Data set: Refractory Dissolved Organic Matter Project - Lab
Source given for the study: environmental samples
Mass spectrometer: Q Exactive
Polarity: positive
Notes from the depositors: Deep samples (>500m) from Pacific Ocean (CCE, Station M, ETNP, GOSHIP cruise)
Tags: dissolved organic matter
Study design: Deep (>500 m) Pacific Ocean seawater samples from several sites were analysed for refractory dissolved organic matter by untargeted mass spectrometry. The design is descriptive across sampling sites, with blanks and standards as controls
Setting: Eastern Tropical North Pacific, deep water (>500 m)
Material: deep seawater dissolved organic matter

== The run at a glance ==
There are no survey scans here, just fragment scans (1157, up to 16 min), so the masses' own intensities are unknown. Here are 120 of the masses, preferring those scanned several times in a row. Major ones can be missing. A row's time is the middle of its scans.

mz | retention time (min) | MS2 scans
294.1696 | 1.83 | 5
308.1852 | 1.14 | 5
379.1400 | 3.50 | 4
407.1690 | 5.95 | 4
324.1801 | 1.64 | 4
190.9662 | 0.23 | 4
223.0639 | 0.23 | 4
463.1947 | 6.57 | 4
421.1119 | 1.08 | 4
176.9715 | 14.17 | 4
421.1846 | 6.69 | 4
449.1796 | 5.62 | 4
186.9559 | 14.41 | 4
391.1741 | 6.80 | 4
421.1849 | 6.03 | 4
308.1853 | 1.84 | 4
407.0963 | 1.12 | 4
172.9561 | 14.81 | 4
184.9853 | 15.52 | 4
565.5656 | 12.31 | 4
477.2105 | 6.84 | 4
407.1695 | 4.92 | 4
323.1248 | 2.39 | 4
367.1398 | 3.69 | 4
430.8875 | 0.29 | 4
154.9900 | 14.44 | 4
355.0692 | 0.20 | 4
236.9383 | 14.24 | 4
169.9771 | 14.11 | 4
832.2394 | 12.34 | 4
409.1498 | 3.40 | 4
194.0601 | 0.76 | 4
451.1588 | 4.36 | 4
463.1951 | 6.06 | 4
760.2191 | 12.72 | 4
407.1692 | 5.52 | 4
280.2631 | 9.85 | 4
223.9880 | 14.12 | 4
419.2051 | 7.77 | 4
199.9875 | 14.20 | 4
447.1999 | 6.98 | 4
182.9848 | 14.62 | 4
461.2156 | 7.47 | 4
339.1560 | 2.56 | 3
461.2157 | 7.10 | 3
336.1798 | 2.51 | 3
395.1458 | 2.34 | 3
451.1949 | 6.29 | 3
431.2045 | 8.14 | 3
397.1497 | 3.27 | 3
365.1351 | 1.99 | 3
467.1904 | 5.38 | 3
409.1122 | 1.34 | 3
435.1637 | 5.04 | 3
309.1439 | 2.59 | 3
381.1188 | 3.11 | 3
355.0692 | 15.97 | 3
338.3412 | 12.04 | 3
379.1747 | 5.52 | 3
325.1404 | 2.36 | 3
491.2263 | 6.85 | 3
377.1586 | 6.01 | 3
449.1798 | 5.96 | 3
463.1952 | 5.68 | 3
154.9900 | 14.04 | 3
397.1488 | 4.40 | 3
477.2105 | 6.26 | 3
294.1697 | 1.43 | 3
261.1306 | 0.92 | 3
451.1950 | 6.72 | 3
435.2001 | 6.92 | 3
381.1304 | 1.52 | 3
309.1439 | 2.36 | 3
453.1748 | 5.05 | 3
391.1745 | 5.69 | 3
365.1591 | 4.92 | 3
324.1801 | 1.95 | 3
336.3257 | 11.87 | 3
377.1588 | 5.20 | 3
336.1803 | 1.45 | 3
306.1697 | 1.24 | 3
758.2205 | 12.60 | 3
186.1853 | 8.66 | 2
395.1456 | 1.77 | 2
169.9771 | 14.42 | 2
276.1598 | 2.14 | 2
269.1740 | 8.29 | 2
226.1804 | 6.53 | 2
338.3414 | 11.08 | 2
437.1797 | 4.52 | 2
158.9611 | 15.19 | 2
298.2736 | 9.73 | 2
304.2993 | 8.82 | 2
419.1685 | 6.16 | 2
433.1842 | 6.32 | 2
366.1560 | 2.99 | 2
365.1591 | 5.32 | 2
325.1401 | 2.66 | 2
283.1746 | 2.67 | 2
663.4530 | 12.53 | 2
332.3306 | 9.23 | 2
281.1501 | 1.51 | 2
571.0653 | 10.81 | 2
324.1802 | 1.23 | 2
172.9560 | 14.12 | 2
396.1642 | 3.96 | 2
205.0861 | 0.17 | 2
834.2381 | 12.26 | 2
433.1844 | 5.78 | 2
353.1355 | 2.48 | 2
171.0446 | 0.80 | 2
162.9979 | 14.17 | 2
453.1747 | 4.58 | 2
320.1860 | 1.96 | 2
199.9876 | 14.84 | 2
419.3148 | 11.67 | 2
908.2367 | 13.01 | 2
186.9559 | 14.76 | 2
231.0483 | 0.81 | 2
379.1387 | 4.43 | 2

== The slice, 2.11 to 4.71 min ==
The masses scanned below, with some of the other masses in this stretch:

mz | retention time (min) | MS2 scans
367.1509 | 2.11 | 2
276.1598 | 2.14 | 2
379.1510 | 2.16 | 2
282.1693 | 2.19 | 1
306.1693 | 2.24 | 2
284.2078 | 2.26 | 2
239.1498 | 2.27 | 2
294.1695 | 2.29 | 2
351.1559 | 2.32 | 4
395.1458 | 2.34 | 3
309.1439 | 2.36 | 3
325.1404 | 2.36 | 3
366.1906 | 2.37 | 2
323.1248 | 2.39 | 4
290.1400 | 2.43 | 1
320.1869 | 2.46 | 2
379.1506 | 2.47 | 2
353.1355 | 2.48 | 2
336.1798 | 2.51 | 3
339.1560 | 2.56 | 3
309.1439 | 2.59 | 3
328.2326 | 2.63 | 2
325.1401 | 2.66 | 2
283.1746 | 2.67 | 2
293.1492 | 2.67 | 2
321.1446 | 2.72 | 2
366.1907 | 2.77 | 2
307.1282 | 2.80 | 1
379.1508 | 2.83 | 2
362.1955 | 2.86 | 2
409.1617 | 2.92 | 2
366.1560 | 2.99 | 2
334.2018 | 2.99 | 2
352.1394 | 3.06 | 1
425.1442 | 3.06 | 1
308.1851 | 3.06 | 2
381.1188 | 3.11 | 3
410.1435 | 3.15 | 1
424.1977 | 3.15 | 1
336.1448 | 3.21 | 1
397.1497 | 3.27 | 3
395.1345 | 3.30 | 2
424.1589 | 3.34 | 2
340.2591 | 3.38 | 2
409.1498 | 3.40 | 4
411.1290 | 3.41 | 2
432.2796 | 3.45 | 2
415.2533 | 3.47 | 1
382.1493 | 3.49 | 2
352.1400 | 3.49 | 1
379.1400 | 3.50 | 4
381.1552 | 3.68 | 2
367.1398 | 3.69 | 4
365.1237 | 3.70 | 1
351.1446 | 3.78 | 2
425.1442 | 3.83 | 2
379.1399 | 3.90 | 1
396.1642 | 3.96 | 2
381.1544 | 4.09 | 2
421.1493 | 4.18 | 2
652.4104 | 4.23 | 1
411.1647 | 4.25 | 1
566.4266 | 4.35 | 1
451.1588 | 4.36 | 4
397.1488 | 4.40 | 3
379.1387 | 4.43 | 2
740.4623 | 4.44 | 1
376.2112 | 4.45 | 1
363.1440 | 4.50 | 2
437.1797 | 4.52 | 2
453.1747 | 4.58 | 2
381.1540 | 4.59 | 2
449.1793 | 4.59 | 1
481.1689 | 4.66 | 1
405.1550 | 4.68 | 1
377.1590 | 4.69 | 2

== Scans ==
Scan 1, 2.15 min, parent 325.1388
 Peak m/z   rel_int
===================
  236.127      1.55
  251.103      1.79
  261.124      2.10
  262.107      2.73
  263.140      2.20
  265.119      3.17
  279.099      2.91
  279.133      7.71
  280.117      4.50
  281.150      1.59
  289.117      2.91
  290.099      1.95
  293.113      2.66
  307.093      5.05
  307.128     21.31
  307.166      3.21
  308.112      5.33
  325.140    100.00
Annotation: C15H21N2O6+; most likely C15H20N2O6 as [M+H]+. No structure assigned.
Peaks:
  m/z 236.127 C13H18NO3+
  m/z 262.107 C14H16NO4+
  m/z 279.133 C14H19N2O4+
  m/z 280.117 C14H18NO5+
  m/z 281.150 C14H21N2O4+
  m/z 289.117 C15H17N2O4+
  m/z 293.113 C14H17N2O5+
  m/z 307.128 C15H19N2O5+
  m/z 308.112 C15H18NO6+
  m/z 325.140 C15H21N2O6+ precursor

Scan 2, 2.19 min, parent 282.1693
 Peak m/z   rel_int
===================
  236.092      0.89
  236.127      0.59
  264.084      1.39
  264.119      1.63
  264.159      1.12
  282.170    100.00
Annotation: C15H24NO4+; most likely C15H23NO4 as [M+H]+. No structure assigned.

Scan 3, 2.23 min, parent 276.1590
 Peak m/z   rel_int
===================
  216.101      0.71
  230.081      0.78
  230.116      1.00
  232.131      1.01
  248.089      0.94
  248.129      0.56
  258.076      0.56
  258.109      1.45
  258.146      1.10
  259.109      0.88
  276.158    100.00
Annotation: Tentative composition C16H22NO3+. This spectrum alone may not be enough to confirm it.

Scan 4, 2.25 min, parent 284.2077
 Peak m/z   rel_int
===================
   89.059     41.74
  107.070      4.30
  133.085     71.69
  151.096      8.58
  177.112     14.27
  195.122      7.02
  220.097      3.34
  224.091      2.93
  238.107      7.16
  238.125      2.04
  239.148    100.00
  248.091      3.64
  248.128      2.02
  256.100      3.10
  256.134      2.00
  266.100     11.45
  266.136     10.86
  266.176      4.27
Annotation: Tentatively 3,6,9,12,15-Pentaoxaheptadecan-1-ol, CCOCCOCCOCCOCCOCCO (C12H26O6, [M+NH4]+). Likely class: Organooxygen compounds.
Structure candidates for C12H26O6 [M+NH4]+, most likely first:
  0.53 3,6,9,12,15-Pentaoxaheptadecan-1-ol, CCOCCOCCOCCOCCOCCO
  0.47 not listed
Peaks:
  m/z 89.059 C4H9O2+
  m/z 107.070 C4H11O3+
  m/z 133.085 C6H13O3+
  m/z 151.096 C6H15O4+
  m/z 195.122 C8H19O5+
  m/z 239.148 C10H23O6+

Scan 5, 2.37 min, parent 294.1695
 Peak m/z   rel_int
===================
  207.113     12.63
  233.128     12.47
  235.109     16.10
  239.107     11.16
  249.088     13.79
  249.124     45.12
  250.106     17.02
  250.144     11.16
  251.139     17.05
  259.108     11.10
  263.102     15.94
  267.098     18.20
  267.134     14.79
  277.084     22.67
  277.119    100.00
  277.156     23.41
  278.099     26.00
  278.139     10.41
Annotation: Reads as metal adduct ion.

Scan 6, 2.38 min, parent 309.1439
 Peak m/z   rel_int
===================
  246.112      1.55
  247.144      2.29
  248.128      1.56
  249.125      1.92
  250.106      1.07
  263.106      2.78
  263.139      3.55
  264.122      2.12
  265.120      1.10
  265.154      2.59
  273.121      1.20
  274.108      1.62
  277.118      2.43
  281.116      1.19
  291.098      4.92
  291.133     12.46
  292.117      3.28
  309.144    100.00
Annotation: The ion is C15H21N2O5+.
Peaks:
  m/z 246.112 C14H16NO3+
  m/z 247.144 C14H19N2O2+
  m/z 248.128 C14H18NO3+
  m/z 250.106 C13H16NO4+
  m/z 263.139 C14H19N2O3+
  m/z 264.122 C14H18NO4+
  m/z 265.154 C14H21N2O3+
  m/z 273.121 C15H17N2O3+
  m/z 277.118 C14H17N2O4+
  m/z 291.133 C15H19N2O4+
  m/z 292.117 C15H18NO5+
  m/z 309.144 C15H21N2O5+ precursor

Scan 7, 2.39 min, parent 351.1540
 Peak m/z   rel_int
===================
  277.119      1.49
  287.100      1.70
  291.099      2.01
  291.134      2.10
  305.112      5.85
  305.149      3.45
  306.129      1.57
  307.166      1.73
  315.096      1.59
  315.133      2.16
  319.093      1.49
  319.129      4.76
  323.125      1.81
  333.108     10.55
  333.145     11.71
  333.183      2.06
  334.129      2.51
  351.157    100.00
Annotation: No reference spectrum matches. No confident formula. Losses from the precursor: 2 H2O to 315.133, CH2O2 to 305.149, C2H6O to 305.112.

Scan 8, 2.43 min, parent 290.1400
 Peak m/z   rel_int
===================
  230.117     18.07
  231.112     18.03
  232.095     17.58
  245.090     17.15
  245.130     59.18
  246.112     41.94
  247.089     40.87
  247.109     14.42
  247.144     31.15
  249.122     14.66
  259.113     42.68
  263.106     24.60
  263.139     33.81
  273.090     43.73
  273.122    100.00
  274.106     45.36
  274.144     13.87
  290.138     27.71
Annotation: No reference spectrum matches. No confident formula.

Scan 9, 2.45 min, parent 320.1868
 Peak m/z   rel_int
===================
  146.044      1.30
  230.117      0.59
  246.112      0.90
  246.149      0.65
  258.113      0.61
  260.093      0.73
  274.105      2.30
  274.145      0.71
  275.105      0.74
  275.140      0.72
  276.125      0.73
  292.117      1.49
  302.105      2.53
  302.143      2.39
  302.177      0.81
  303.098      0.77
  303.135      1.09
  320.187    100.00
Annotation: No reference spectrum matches. No confident formula. Losses from the precursor: H2O to 302.177, C2H6O to 274.145.

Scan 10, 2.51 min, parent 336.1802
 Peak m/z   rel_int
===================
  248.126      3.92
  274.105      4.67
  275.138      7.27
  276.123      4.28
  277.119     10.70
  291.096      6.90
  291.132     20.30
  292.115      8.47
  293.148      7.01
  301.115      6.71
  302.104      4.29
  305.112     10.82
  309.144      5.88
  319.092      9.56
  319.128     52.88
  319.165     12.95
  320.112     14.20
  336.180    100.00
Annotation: Tentative composition C18H26NO5+. This spectrum alone may not be enough to confirm it.

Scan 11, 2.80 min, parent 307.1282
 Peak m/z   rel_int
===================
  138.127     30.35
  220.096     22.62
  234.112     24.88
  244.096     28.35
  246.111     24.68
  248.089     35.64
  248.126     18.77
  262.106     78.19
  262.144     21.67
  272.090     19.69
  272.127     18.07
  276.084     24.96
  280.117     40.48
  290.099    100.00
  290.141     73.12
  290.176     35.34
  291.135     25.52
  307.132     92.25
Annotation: The ion is C15H19N2O5+.

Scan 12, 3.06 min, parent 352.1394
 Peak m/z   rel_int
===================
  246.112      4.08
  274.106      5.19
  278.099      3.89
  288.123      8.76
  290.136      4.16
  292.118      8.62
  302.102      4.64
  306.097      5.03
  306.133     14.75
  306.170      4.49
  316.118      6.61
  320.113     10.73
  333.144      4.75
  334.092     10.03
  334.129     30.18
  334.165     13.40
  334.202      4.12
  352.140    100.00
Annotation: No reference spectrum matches. No confident formula. Losses from the precursor: H2O to 334.129, CH4O to 320.113, CH2O2 to 306.133, CH2O2 + H2O to 288.123.

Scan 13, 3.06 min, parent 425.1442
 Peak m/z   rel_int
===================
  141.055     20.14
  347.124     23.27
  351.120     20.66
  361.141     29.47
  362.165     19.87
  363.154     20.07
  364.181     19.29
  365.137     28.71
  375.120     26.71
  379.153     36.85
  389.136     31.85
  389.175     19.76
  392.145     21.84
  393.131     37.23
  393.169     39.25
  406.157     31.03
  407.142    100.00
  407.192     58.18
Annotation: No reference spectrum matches. No confident formula. By mass alone: 141.055 C7H9O3+.

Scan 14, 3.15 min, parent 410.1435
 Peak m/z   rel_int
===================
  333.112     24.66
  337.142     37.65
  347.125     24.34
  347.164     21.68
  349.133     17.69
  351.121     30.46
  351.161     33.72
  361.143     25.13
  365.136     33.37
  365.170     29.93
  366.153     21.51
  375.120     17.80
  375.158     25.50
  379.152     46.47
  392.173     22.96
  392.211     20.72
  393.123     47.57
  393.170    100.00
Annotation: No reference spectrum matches. No confident formula. Losses from the precursor: CO2 to 366.153.

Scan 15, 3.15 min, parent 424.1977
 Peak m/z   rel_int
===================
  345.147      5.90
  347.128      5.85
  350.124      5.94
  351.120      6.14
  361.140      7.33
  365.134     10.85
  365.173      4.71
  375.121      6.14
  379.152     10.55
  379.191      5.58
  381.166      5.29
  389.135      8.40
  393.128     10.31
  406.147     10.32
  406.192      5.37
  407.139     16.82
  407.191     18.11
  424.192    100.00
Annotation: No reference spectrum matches. No confident formula.

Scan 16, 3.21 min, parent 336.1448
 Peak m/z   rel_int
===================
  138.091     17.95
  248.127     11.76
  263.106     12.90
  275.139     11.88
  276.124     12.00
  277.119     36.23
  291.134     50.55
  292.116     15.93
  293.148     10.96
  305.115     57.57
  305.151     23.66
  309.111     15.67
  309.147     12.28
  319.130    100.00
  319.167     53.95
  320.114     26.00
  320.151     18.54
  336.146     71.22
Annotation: Reads as metal adduct ion.

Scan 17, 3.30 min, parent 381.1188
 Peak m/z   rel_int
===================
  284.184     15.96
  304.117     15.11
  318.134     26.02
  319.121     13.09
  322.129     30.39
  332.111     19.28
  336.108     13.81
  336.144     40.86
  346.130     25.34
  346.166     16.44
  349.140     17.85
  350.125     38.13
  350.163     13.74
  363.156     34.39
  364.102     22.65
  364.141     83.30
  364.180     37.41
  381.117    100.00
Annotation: Reads as metal adduct ion.

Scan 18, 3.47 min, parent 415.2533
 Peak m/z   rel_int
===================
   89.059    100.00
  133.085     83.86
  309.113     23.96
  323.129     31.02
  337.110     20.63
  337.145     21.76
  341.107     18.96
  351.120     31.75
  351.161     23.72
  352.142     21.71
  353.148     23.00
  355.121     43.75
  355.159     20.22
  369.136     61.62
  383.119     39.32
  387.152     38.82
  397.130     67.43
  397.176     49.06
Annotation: Tentative composition C18H39O10+. This scan alone may not settle the call.

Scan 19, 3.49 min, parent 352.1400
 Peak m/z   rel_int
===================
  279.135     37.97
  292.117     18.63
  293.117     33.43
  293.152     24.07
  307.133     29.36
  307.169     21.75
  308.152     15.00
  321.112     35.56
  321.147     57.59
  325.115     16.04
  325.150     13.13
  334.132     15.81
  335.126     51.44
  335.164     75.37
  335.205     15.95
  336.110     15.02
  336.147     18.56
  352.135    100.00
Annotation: Reads as metal adduct ion.

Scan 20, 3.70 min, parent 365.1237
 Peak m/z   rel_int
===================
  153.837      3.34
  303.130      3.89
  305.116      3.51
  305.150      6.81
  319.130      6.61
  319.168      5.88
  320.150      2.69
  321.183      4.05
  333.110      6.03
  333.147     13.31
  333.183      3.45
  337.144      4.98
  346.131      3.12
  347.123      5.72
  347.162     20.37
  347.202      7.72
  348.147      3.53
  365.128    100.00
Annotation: Tentative composition C18H21O8+. This scan alone may not settle the call.

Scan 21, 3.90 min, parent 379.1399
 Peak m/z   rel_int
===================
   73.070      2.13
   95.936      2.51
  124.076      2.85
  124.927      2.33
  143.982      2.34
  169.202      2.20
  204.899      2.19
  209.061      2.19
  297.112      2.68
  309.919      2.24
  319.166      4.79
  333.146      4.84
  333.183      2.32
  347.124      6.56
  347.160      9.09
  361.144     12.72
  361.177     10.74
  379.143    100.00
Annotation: Tentative composition C19H23O8+. This scan alone may not settle the call.

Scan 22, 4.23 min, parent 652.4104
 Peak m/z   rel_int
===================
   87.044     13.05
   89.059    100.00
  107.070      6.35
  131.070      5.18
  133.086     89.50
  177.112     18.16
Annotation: [M+NH4]+ of C28H58O15, probably HO-PEG14-OH, OCCOCCOCCOCCOCCOCCOCCOCCOCCOCCOCCOCCOCCOCCO.
Structure candidates for C28H58O15 [M+NH4]+, most likely first:
  0.86 HO-PEG14-OH, OCCOCCOCCOCCOCCOCCOCCOCCOCCOCCOCCOCCOCCOCCO
  0.14 not listed
Peaks:
  m/z 87.044 C4H7O2+
  m/z 89.059 C4H9O2+ (*CCOCCO)
  m/z 107.070 C4H11O3+ (*OCCOCCO)
  m/z 131.070 C6H11O3+
  m/z 133.086 C6H13O3+ (*CCOCCOCCO)
  m/z 177.112 C8H17O4+ (*CCOCCOCCOCCO)

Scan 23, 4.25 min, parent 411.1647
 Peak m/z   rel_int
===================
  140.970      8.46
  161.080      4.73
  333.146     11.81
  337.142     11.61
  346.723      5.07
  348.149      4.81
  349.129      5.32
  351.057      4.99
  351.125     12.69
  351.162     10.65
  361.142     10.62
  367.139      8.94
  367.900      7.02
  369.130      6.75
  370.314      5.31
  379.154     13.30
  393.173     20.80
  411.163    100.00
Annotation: Tentative composition C20H27O9+. Another ion of the same compound would help confirm this.

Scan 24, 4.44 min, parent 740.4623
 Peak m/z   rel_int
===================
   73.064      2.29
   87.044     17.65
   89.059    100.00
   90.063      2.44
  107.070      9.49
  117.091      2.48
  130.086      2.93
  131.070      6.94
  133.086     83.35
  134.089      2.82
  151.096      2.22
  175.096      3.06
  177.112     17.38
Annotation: [M+NH4]+ of C32H66O17, probably HO-PEG16-OH, OCCOCCOCCOCCOCCOCCOCCOCCOCCOCCOCCOCCOCCOCCOCCOCCO. Likely class: Organooxygen compounds.
Structure candidates for C32H66O17 [M+NH4]+, most likely first:
  0.84 HO-PEG16-OH, OCCOCCOCCOCCOCCOCCOCCOCCOCCOCCOCCOCCOCCOCCOCCOCCO
  0.16 not listed
Peaks:
  m/z 87.044 C4H7O2+
  m/z 89.059 C4H9O2+ (*CCOCCO)
  m/z 107.070 C4H11O3+ (*OCCOCCO)
  m/z 131.070 C6H11O3+
  m/z 133.086 C6H13O3+ (*CCOCCOCCO)
  m/z 177.112 C8H17O4+ (*CCOCCOCCOCCO)

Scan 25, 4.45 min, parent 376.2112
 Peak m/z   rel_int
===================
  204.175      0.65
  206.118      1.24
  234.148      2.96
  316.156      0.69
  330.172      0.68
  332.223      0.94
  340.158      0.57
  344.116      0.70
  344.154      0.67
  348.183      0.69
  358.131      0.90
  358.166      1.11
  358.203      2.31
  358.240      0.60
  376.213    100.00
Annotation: Tentative composition C21H30NO5+. Another ion of the same compound would help confirm this.

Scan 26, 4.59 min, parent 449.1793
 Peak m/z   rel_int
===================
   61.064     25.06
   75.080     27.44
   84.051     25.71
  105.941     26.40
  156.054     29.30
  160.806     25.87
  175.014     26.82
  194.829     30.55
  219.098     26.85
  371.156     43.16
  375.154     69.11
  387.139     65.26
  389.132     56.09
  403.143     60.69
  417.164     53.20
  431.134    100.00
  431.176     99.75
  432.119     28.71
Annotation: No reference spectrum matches. No confident formula. By mass alone: 75.080 C4H11O+, 61.064 C3H9O+.

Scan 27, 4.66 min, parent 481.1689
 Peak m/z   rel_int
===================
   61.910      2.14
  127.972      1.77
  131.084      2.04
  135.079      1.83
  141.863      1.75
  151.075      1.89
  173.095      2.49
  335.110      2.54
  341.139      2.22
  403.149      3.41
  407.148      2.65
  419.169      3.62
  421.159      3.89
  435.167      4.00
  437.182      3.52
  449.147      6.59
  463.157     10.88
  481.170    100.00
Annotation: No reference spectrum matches. No confident formula. Losses from the precursor: H2O to 463.157, C6H10O4 to 335.110. By mass alone: 131.084 C10H11+.

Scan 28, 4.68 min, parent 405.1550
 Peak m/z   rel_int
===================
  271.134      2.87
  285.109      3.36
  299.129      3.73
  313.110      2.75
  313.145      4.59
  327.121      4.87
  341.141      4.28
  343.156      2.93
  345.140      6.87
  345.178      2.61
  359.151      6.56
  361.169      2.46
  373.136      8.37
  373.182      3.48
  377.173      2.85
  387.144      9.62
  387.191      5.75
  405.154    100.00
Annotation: Tentative composition C21H25O8+. This scan alone may not settle the call.

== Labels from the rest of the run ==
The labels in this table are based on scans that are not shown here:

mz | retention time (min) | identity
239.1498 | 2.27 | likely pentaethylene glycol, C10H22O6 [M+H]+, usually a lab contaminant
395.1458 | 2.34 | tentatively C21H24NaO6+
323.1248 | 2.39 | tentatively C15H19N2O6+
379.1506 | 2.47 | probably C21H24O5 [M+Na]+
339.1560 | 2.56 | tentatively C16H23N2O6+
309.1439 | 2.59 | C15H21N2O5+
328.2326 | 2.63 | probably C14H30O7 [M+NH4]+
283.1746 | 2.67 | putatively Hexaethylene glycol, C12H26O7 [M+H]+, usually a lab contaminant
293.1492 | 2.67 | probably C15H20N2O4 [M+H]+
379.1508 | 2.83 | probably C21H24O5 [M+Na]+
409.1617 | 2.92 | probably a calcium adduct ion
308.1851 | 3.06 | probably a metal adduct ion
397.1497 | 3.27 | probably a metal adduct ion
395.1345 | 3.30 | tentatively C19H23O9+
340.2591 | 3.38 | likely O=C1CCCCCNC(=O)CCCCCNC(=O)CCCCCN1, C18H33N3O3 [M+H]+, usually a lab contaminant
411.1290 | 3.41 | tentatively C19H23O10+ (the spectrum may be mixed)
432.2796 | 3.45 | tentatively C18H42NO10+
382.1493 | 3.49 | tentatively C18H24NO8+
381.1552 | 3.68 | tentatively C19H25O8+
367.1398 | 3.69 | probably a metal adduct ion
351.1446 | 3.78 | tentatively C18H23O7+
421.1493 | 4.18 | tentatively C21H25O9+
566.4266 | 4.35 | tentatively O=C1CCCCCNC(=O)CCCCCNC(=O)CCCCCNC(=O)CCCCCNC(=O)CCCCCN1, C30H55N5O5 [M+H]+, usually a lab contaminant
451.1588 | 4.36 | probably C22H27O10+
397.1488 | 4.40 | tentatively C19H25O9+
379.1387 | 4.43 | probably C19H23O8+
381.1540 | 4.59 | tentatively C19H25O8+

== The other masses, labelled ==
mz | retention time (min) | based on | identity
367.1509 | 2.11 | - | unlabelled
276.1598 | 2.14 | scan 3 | tentatively C16H22NO3+
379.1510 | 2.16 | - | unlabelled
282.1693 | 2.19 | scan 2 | probably C15H23NO4 [M+H]+
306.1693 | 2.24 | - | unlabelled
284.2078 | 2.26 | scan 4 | tentatively 3,6,9,12,15-Pentaoxaheptadecan-1-ol, C12H26O6 [M+NH4]+, usually a lab contaminant
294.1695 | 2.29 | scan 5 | probably a metal adduct ion
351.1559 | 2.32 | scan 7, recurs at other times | unlabelled (perhaps background, or a peak's tail)
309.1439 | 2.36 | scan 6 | C15H21N2O5+
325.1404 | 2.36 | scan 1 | probably C15H20N2O6 [M+H]+
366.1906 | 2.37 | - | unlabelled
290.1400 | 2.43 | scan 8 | unlabelled
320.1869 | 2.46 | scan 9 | unlabelled
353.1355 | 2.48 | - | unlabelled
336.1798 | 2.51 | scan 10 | tentatively C18H26NO5+
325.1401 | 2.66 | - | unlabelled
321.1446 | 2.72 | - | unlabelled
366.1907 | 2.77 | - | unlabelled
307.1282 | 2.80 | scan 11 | probably C15H19N2O5+
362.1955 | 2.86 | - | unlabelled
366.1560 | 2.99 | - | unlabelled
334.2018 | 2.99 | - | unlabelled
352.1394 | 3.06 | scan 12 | unlabelled
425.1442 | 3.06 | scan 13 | unlabelled
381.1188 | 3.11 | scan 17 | probably a metal adduct ion
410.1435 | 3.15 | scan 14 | unlabelled
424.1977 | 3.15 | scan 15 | unlabelled
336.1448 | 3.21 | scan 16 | probably a metal adduct ion
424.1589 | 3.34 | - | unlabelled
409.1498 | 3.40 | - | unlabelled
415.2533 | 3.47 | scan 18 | tentatively C18H39O10+
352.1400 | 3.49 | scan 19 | probably a metal adduct ion
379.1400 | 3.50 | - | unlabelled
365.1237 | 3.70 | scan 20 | tentatively C18H21O8+
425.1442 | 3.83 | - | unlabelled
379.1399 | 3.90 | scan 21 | tentatively C19H23O8+
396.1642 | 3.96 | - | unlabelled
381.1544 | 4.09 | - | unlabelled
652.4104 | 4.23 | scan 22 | likely HO-PEG14-OH, C28H58O15 [M+NH4]+, usually a lab contaminant
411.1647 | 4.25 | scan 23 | tentatively C20H27O9+
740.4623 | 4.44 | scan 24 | likely HO-PEG16-OH, C32H66O17 [M+NH4]+, usually a lab contaminant
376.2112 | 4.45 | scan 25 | tentatively C21H30NO5+
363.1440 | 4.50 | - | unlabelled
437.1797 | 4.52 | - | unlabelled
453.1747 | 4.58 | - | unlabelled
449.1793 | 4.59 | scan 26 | unlabelled
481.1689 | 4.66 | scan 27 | unlabelled
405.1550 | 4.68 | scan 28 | tentatively C21H25O8+
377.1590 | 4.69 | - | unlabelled